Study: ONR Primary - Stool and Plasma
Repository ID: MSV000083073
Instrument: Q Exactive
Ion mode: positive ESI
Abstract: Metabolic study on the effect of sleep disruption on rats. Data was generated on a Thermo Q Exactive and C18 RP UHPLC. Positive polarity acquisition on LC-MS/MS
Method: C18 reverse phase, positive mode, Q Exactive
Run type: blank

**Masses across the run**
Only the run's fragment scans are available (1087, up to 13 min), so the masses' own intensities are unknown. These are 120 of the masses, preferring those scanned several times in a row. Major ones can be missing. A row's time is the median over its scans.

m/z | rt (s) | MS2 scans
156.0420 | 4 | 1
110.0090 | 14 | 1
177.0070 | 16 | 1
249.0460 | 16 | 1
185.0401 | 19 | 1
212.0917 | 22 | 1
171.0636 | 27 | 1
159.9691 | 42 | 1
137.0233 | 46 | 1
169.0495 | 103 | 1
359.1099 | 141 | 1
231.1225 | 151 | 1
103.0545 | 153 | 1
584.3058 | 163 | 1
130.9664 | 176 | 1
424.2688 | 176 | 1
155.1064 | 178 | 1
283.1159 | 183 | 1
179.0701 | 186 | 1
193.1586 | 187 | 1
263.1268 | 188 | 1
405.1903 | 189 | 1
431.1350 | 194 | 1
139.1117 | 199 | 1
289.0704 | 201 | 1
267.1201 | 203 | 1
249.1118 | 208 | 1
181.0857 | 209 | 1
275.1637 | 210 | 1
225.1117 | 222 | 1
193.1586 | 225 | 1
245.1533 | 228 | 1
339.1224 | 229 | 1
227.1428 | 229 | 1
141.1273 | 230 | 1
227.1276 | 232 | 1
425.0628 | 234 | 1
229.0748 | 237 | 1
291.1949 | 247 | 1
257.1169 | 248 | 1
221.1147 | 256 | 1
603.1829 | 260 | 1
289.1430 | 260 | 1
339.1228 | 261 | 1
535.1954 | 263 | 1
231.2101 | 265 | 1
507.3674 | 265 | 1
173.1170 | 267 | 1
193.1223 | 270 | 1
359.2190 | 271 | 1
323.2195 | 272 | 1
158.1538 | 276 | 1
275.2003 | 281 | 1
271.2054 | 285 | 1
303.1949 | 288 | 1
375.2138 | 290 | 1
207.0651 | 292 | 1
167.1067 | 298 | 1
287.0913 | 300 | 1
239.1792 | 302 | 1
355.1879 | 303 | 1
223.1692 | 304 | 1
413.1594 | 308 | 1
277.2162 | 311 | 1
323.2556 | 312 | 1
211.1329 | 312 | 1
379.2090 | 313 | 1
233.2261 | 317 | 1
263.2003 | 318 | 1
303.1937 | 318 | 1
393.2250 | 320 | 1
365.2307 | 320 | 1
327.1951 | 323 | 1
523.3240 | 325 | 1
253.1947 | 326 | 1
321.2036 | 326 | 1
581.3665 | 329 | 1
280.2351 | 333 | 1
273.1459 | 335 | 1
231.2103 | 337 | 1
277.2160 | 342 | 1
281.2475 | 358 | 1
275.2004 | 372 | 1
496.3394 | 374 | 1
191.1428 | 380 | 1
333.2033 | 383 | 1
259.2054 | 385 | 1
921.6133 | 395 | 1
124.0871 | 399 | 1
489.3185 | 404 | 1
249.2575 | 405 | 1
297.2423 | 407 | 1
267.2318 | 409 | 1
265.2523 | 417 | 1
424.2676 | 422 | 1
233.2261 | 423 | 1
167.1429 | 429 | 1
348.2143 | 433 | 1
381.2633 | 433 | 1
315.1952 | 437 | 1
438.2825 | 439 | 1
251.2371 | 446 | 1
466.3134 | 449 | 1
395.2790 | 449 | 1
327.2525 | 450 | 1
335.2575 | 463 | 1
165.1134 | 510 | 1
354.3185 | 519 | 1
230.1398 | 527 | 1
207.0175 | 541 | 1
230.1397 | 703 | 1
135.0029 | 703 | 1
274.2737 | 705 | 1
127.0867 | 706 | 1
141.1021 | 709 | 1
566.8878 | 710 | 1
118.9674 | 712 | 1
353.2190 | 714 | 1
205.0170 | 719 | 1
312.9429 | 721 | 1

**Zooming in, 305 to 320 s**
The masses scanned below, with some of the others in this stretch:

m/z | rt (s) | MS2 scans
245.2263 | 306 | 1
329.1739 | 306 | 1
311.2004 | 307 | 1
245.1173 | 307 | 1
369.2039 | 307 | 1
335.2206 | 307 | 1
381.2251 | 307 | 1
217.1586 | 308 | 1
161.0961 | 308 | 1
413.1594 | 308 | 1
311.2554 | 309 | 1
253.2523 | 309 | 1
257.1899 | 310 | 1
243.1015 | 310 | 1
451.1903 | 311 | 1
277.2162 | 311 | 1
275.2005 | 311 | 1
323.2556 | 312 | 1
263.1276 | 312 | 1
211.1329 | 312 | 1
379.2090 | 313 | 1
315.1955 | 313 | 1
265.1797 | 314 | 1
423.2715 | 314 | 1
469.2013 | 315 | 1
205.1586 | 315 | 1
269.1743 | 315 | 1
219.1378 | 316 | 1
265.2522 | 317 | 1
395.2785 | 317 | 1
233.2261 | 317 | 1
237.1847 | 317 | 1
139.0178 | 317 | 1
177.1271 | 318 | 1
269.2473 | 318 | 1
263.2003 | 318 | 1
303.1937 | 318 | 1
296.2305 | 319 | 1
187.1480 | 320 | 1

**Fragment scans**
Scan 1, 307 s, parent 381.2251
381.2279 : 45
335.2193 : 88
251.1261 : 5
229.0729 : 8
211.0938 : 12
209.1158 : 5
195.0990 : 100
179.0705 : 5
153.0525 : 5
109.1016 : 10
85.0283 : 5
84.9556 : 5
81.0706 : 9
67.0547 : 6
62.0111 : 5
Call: Low-mass fragments fit 109.1016 C8H13+, 67.0547 C5H7+.

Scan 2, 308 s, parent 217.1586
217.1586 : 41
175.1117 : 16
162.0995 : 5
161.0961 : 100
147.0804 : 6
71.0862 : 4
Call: The ion is C15H21O+.
Peak formulas, by exact mass:
m/z 147.0804 C10H11O+
m/z 161.0961 C11H13O+
m/z 175.1117 C12H15O+
m/z 217.1586 precursor

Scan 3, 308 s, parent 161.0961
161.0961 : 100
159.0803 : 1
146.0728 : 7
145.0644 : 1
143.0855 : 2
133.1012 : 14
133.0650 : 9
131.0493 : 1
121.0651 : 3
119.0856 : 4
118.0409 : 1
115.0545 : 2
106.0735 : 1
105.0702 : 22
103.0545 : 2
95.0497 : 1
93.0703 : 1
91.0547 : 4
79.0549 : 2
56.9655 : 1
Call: The ion is C11H13O+.
Peak formulas, by exact mass:
m/z 79.0549 C6H7+
m/z 91.0547 C7H7+
m/z 103.0545 C8H7+
m/z 105.0702 C8H9+
m/z 115.0545 C9H7+
m/z 119.0856 C9H11+
m/z 121.0651 C8H9O+
m/z 133.0650 C9H9O+
m/z 133.1012 C10H13+
m/z 143.0855 C11H11+
m/z 146.0728 C10H10O+•
m/z 161.0961 precursor

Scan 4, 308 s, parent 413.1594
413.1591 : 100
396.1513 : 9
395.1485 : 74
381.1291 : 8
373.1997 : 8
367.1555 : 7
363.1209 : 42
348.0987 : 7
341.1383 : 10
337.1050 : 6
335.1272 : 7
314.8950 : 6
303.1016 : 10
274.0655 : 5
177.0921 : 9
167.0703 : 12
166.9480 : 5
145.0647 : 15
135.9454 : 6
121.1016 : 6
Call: Tentative composition C23H25O7+.

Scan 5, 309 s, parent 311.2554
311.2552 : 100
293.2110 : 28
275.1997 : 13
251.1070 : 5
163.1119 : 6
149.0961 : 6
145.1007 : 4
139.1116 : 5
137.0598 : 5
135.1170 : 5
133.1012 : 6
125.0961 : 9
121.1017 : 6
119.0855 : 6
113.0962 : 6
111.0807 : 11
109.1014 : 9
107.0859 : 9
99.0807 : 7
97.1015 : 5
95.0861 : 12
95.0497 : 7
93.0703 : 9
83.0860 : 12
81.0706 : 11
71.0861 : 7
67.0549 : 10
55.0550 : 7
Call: Low-mass fragments fit 111.0807 C7H11O+, 109.1014 C8H13+, 107.0859 C8H11+, 99.0807 C6H11O+, 97.1015 C7H13+, 95.0861 C7H11+, 95.0497 C6H7O+, 93.0703 C7H9+, 83.0860 C6H11+, 71.0861 C5H11+.

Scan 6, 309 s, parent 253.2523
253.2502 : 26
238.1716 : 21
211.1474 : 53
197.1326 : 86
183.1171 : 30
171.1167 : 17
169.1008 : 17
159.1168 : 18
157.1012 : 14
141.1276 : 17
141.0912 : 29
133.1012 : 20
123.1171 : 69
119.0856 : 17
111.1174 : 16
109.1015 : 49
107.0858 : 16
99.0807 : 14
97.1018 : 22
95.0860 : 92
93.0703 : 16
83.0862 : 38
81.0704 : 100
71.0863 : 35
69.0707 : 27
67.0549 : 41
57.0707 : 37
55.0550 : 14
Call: The ion is C17H33O+.
Peak formulas, by exact mass:
m/z 55.0550 C4H7+
m/z 57.0707 C4H9+
m/z 67.0549 C5H7+
m/z 69.0707 C5H9+
m/z 71.0863 C5H11+
m/z 81.0704 C6H9+
m/z 83.0862 C6H11+
m/z 93.0703 C7H9+
m/z 95.0860 C7H11+
m/z 97.1018 C7H13+
m/z 99.0807 C6H11O+
m/z 107.0858 C8H11+
m/z 109.1015 C8H13+
m/z 111.1174 C8H15+
m/z 123.1171 C9H15+
m/z 141.1276 C9H17O+
m/z 253.2502 precursor

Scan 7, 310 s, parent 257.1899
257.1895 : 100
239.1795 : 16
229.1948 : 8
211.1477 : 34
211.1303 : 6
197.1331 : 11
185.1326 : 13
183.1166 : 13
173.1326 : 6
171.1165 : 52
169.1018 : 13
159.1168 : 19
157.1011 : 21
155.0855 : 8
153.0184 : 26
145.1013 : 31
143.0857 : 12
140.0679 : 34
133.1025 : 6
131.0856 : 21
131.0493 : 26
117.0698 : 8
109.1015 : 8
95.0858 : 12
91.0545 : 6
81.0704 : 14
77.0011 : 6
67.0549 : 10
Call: The ion is C18H25O+.
Peak formulas, by exact mass:
m/z 67.0549 C5H7+
m/z 81.0704 C6H9+
m/z 91.0545 C7H7+
m/z 95.0858 C7H11+
m/z 109.1015 C8H13+
m/z 117.0698 C9H9+
m/z 131.0493 C9H7O+
m/z 131.0856 C10H11+
m/z 143.0857 C11H11+
m/z 145.1013 C11H13+
m/z 155.0855 C12H11+
m/z 157.1011 C12H13+
m/z 159.1168 C12H15+
m/z 169.1018 C13H13+
m/z 171.1165 C13H15+
m/z 173.1326 C13H17+
m/z 183.1166 C14H15+
m/z 185.1326 C14H17+
m/z 197.1331 C15H17+
m/z 211.1477 C16H19+
m/z 229.1948 C17H25+
m/z 239.1795 C18H23+
m/z 257.1895 precursor

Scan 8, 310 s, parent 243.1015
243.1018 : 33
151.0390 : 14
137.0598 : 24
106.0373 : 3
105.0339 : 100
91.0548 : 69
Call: The ion is C15H15O3+.
Peak formulas, by exact mass:
m/z 91.0548 C7H7+
m/z 105.0339 C7H5O+
m/z 137.0598 C8H9O2+
m/z 151.0390 C8H7O3+
m/z 243.1018 precursor

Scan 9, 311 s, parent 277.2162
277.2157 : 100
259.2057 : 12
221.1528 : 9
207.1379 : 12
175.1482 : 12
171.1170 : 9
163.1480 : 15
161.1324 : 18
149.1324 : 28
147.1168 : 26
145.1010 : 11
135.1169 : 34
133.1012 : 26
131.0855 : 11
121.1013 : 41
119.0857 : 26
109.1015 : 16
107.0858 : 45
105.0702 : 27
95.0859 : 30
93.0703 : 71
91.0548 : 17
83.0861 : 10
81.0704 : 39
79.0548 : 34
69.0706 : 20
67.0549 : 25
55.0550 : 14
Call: The ion is C18H29O2+.
Peak formulas, by exact mass:
m/z 55.0550 C4H7+
m/z 67.0549 C5H7+
m/z 69.0706 C5H9+
m/z 79.0548 C6H7+
m/z 81.0704 C6H9+
m/z 83.0861 C6H11+
m/z 91.0548 C7H7+
m/z 93.0703 C7H9+
m/z 95.0859 C7H11+
m/z 105.0702 C8H9+
m/z 107.0858 C8H11+
m/z 109.1015 C8H13+
m/z 119.0857 C9H11+
m/z 121.1013 C9H13+
m/z 131.0855 C10H11+
m/z 133.1012 C10H13+
m/z 135.1169 C10H15+
m/z 145.1010 C11H13+
m/z 147.1168 C11H15+
m/z 149.1324 C11H17+
m/z 161.1324 C12H17+
m/z 163.1480 C12H19+
m/z 175.1482 C13H19+
m/z 207.1379 C13H19O2+
m/z 259.2057 C18H27O+
m/z 277.2157 precursor

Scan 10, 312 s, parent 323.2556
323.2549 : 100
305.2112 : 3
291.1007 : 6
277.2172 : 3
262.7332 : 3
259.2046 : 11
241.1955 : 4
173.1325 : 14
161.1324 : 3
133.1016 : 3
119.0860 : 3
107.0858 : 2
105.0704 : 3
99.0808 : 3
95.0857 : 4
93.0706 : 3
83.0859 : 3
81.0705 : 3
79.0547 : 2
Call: Tentative composition C18H36NaO3+. This ion alone may not settle the call.
Peak formulas, by exact mass:
m/z 79.0547 C6H7+
m/z 81.0705 C6H9+
m/z 83.0859 C6H11+
m/z 93.0706 C7H9+
m/z 95.0857 C7H11+
m/z 99.0808 C6H11O+
m/z 105.0704 C8H9+
m/z 107.0858 C8H11+
m/z 119.0860 C9H11+
m/z 133.1016 C10H13+
m/z 161.1324 C12H17+
m/z 323.2549 precursor

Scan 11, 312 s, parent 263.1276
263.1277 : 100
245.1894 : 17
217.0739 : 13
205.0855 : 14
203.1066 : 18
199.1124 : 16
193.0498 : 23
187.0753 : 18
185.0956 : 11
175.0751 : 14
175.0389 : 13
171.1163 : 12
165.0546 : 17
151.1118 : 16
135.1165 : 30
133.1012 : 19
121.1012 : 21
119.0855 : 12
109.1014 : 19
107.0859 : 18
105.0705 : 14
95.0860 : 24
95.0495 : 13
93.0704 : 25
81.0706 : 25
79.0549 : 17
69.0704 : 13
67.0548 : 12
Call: The ion is C15H19O4+.
Peak formulas, by exact mass:
m/z 67.0548 C5H7+
m/z 69.0704 C5H9+
m/z 79.0549 C6H7+
m/z 81.0706 C6H9+
m/z 93.0704 C7H9+
m/z 95.0495 C6H7O+
m/z 95.0860 C7H11+
m/z 105.0705 C8H9+
m/z 107.0859 C8H11+
m/z 109.1014 C8H13+
m/z 119.0855 C9H11+
m/z 121.1012 C9H13+
m/z 133.1012 C10H13+
m/z 135.1165 C10H15+
m/z 151.1118 C10H15O+
m/z 165.0546 C9H9O3+
m/z 171.1163 C13H15+
m/z 175.0389 C10H7O3+
m/z 175.0751 C11H11O2+
m/z 185.0956 C13H13O+
m/z 187.0753 C12H11O2+
m/z 193.0498 C10H9O4+
m/z 199.1124 C14H15O+
m/z 203.1066 C13H15O2+
m/z 205.0855 C12H13O3+
m/z 263.1277 precursor

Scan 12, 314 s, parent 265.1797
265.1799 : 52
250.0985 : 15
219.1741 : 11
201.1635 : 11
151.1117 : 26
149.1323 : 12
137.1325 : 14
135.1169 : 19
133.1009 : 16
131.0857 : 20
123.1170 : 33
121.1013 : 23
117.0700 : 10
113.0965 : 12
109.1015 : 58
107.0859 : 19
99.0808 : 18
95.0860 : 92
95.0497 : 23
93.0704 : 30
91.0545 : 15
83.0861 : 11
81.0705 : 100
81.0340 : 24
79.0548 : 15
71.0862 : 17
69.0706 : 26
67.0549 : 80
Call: The ion is C16H25O3+.
Peak formulas, by exact mass:
m/z 67.0549 C5H7+
m/z 69.0706 C5H9+
m/z 71.0862 C5H11+
m/z 79.0548 C6H7+
m/z 81.0340 C5H5O+
m/z 81.0705 C6H9+
m/z 83.0861 C6H11+
m/z 91.0545 C7H7+
m/z 93.0704 C7H9+
m/z 95.0497 C6H7O+
m/z 95.0860 C7H11+
m/z 99.0808 C6H11O+
m/z 107.0859 C8H11+
m/z 109.1015 C8H13+
m/z 113.0965 C7H13O+
m/z 117.0700 C9H9+
m/z 121.1013 C9H13+
m/z 123.1170 C9H15+
m/z 131.0857 C10H11+
m/z 133.1009 C10H13+
m/z 135.1169 C10H15+
m/z 137.1325 C10H17+
m/z 149.1323 C11H17+
m/z 151.1117 C10H15O+
m/z 201.1635 C15H21+
m/z 219.1741 C15H23O+
m/z 265.1799 precursor

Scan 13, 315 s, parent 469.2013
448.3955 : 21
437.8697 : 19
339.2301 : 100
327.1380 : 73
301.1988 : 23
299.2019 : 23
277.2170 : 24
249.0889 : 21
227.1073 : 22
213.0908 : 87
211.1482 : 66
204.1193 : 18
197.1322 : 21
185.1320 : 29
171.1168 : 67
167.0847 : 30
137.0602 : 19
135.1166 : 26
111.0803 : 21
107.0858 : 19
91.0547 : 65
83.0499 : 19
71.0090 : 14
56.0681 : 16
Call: Low-mass fragments fit 171.1168 C13H15+, 137.0602 C8H9O2+, 135.1166 C10H15+, 111.0803 C7H11O+, 107.0858 C8H11+, 91.0547 C7H7+.

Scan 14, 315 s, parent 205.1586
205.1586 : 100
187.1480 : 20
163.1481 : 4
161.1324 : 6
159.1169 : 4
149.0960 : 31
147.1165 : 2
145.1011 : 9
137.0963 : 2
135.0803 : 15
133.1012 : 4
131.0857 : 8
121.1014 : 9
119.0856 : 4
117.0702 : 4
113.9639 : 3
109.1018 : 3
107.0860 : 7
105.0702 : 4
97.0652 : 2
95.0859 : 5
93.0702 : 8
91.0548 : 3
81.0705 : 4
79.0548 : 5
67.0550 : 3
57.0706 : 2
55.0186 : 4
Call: The ion is C14H21O+.
Peak formulas, by exact mass:
m/z 55.0186 C3H3O+
m/z 57.0706 C4H9+
m/z 67.0550 C5H7+
m/z 79.0548 C6H7+
m/z 81.0705 C6H9+
m/z 91.0548 C7H7+
m/z 93.0702 C7H9+
m/z 95.0859 C7H11+
m/z 97.0652 C6H9O+
m/z 105.0702 C8H9+
m/z 107.0860 C8H11+
m/z 109.1018 C8H13+
m/z 117.0702 C9H9+
m/z 119.0856 C9H11+
m/z 121.1014 C9H13+
m/z 131.0857 C10H11+
m/z 133.1012 C10H13+
m/z 135.0803 C9H11O+
m/z 137.0963 C9H13O+
m/z 145.1011 C11H13+
m/z 147.1165 C11H15+
m/z 149.0960 C10H13O+
m/z 159.1169 C12H15+
m/z 161.1324 C12H17+
m/z 163.1481 C12H19+
m/z 187.1480 C14H19+
m/z 205.1586 precursor

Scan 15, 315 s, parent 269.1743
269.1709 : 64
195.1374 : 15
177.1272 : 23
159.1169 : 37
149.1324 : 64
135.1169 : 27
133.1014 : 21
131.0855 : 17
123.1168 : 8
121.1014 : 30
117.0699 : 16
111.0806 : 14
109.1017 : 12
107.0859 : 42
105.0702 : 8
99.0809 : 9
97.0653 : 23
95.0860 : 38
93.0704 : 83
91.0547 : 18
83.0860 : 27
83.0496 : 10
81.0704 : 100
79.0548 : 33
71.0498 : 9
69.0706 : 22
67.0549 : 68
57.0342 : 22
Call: Low-mass fragments fit 149.1324 C11H17+, 135.1169 C10H15+, 133.1014 C10H13+, 123.1168 C9H15+, 121.1014 C9H13+, 111.0806 C7H11O+, 109.1017 C8H13+, 107.0859 C8H11+, 105.0702 C8H9+, 99.0809 C6H11O+, 97.0653 C6H9O+, 95.0860 C7H11+, 93.0704 C7H9+, 91.0547 C7H7+, 83.0860 C6H11+, 83.0496 C5H7O+, 81.0704 C6H9+, 79.0548 C6H7+.

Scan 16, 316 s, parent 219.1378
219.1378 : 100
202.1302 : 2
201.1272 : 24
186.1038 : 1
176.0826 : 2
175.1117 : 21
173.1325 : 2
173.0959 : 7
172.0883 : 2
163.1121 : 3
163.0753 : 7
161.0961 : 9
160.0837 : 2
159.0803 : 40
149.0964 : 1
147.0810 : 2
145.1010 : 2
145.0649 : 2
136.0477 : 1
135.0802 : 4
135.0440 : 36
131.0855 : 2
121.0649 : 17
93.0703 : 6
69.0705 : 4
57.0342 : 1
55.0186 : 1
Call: The ion is C14H19O2+.
Peak formulas, by exact mass:
m/z 69.0705 C5H9+
m/z 93.0703 C7H9+
m/z 121.0649 C8H9O+
m/z 131.0855 C10H11+
m/z 135.0440 C8H7O2+
m/z 135.0802 C9H11O+
m/z 145.1010 C11H13+
m/z 147.0810 C10H11O+
m/z 159.0803 C11H11O+
m/z 161.0961 C11H13O+
m/z 163.0753 C10H11O2+
m/z 163.1121 C11H15O+
m/z 173.0959 C12H13O+
m/z 173.1325 C13H17+
m/z 175.1117 C12H15O+
m/z 201.1272 C14H17O+
m/z 219.1378 precursor

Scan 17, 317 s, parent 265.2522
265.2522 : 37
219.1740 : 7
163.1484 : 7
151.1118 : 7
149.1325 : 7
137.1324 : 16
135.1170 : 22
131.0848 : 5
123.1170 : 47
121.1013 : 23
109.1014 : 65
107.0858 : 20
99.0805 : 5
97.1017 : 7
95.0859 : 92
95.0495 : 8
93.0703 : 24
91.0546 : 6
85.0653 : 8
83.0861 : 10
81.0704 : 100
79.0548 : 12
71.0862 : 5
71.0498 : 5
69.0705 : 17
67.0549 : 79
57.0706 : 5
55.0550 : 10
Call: The ion is C18H33O+. Class: Fatty Acyls.
Peak formulas, by exact mass:
m/z 55.0550 C4H7+
m/z 57.0706 C4H9+
m/z 67.0549 C5H7+
m/z 69.0705 C5H9+
m/z 71.0498 C4H7O+
m/z 71.0862 C5H11+
m/z 79.0548 C6H7+
m/z 81.0704 C6H9+
m/z 83.0861 C6H11+
m/z 85.0653 C5H9O+
m/z 91.0546 C7H7+
m/z 93.0703 C7H9+
m/z 95.0495 C6H7O+
m/z 95.0859 C7H11+
m/z 97.1017 C7H13+
m/z 99.0805 C6H11O+
m/z 107.0858 C8H11+
m/z 109.1014 C8H13+
m/z 121.1013 C9H13+
m/z 123.1170 C9H15+
m/z 135.1170 C10H15+
m/z 137.1324 C10H17+
m/z 149.1325 C11H17+
m/z 151.1118 C10H15O+
m/z 163.1484 C12H19+
m/z 265.2522 precursor

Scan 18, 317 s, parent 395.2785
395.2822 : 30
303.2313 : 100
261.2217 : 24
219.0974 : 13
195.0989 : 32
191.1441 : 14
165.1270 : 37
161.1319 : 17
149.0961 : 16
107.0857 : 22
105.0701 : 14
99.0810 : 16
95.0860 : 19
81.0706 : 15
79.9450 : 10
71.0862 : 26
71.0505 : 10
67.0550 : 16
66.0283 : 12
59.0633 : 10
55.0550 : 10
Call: Low-mass fragments fit 149.0961 C10H13O+, 107.0857 C8H11+, 105.0701 C8H9+, 99.0810 C6H11O+, 95.0860 C7H11+.

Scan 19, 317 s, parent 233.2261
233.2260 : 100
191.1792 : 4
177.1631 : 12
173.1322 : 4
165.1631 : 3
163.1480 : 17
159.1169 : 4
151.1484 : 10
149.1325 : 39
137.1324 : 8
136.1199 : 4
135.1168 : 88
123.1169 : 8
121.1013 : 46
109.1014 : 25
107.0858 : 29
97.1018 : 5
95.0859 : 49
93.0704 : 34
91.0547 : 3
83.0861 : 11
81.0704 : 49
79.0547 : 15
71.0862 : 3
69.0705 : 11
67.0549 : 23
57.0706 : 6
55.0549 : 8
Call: The ion is C17H29+.
Peak formulas, by exact mass:
m/z 55.0549 C4H7+
m/z 57.0706 C4H9+
m/z 67.0549 C5H7+
m/z 69.0705 C5H9+
m/z 79.0547 C6H7+
m/z 81.0704 C6H9+
m/z 83.0861 C6H11+
m/z 93.0704 C7H9+
m/z 95.0859 C7H11+
m/z 97.1018 C7H13+
m/z 107.0858 C8H11+
m/z 109.1014 C8H13+
m/z 121.1013 C9H13+
m/z 123.1169 C9H15+
m/z 135.1168 C10H15+
m/z 137.1324 C10H17+
m/z 149.1325 C11H17+
m/z 151.1484 C11H19+
m/z 163.1480 C12H19+
m/z 191.1792 C14H23+
m/z 233.2260 precursor

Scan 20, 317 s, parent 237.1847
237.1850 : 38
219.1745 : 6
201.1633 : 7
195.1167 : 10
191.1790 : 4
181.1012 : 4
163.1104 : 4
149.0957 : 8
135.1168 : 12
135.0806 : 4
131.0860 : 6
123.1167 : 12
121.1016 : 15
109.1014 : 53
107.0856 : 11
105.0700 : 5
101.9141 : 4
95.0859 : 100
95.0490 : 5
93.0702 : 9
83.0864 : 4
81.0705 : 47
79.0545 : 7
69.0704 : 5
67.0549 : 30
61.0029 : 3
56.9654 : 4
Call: The ion is C15H25O2+.
Peak formulas, by exact mass:
m/z 67.0549 C5H7+
m/z 69.0704 C5H9+
m/z 79.0545 C6H7+
m/z 81.0705 C6H9+
m/z 93.0702 C7H9+
m/z 95.0490 C6H7O+
m/z 95.0859 C7H11+
m/z 105.0700 C8H9+
m/z 107.0856 C8H11+
m/z 109.1014 C8H13+
m/z 121.1016 C9H13+
m/z 123.1167 C9H15+
m/z 135.0806 C9H11O+
m/z 135.1168 C10H15+
m/z 149.0957 C10H13O+
m/z 191.1790 C14H23+
m/z 201.1633 C15H21+
m/z 219.1745 C15H23O+
m/z 237.1850 precursor

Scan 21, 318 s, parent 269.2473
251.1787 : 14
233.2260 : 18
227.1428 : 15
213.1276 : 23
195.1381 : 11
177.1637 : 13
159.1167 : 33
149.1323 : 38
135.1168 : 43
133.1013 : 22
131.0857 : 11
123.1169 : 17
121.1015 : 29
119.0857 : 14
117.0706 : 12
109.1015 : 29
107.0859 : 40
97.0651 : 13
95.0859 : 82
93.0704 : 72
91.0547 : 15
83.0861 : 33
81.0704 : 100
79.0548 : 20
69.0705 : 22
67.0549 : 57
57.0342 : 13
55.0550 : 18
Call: The ion is C17H33O2+.
Peak formulas, by exact mass:
m/z 55.0550 C4H7+
m/z 57.0342 C3H5O+
m/z 67.0549 C5H7+
m/z 69.0705 C5H9+
m/z 79.0548 C6H7+
m/z 81.0704 C6H9+
m/z 83.0861 C6H11+
m/z 91.0547 C7H7+
m/z 93.0704 C7H9+
m/z 95.0859 C7H11+
m/z 97.0651 C6H9O+
m/z 107.0859 C8H11+
m/z 109.1015 C8H13+
m/z 119.0857 C9H11+
m/z 121.1015 C9H13+
m/z 123.1169 C9H15+
m/z 133.1013 C10H13+
m/z 135.1168 C10H15+
m/z 233.2260 C17H29+

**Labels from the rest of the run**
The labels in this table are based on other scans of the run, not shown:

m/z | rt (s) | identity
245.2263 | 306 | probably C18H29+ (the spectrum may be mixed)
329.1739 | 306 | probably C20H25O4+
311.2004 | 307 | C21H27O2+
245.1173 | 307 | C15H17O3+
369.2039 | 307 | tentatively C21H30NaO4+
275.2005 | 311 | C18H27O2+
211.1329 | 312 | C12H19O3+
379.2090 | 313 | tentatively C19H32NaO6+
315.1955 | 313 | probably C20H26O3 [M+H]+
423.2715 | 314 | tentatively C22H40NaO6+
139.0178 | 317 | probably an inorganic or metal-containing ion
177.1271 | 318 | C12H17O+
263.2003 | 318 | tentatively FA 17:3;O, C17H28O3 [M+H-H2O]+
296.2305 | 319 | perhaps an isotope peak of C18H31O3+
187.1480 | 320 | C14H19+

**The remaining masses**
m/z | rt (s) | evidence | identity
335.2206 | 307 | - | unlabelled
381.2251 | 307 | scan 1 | unlabelled
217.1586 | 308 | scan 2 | C15H21O+
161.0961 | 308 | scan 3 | C11H13O+
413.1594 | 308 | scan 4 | tentatively C23H25O7+
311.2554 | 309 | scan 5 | unlabelled
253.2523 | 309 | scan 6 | C17H33O+
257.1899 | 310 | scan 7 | C18H25O+
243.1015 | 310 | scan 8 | C15H15O3+
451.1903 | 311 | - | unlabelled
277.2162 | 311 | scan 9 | C18H29O2+
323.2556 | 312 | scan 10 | tentatively C18H36NaO3+
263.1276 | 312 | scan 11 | C15H19O4+
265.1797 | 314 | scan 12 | C16H25O3+
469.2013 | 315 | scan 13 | unlabelled
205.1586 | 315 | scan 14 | C14H21O+
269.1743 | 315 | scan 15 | unlabelled
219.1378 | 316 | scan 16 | C14H19O2+
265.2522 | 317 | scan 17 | C18H33O+
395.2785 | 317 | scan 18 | unlabelled
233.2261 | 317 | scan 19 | C17H29+
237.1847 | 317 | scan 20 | C15H25O2+
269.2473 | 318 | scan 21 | C17H33O2+
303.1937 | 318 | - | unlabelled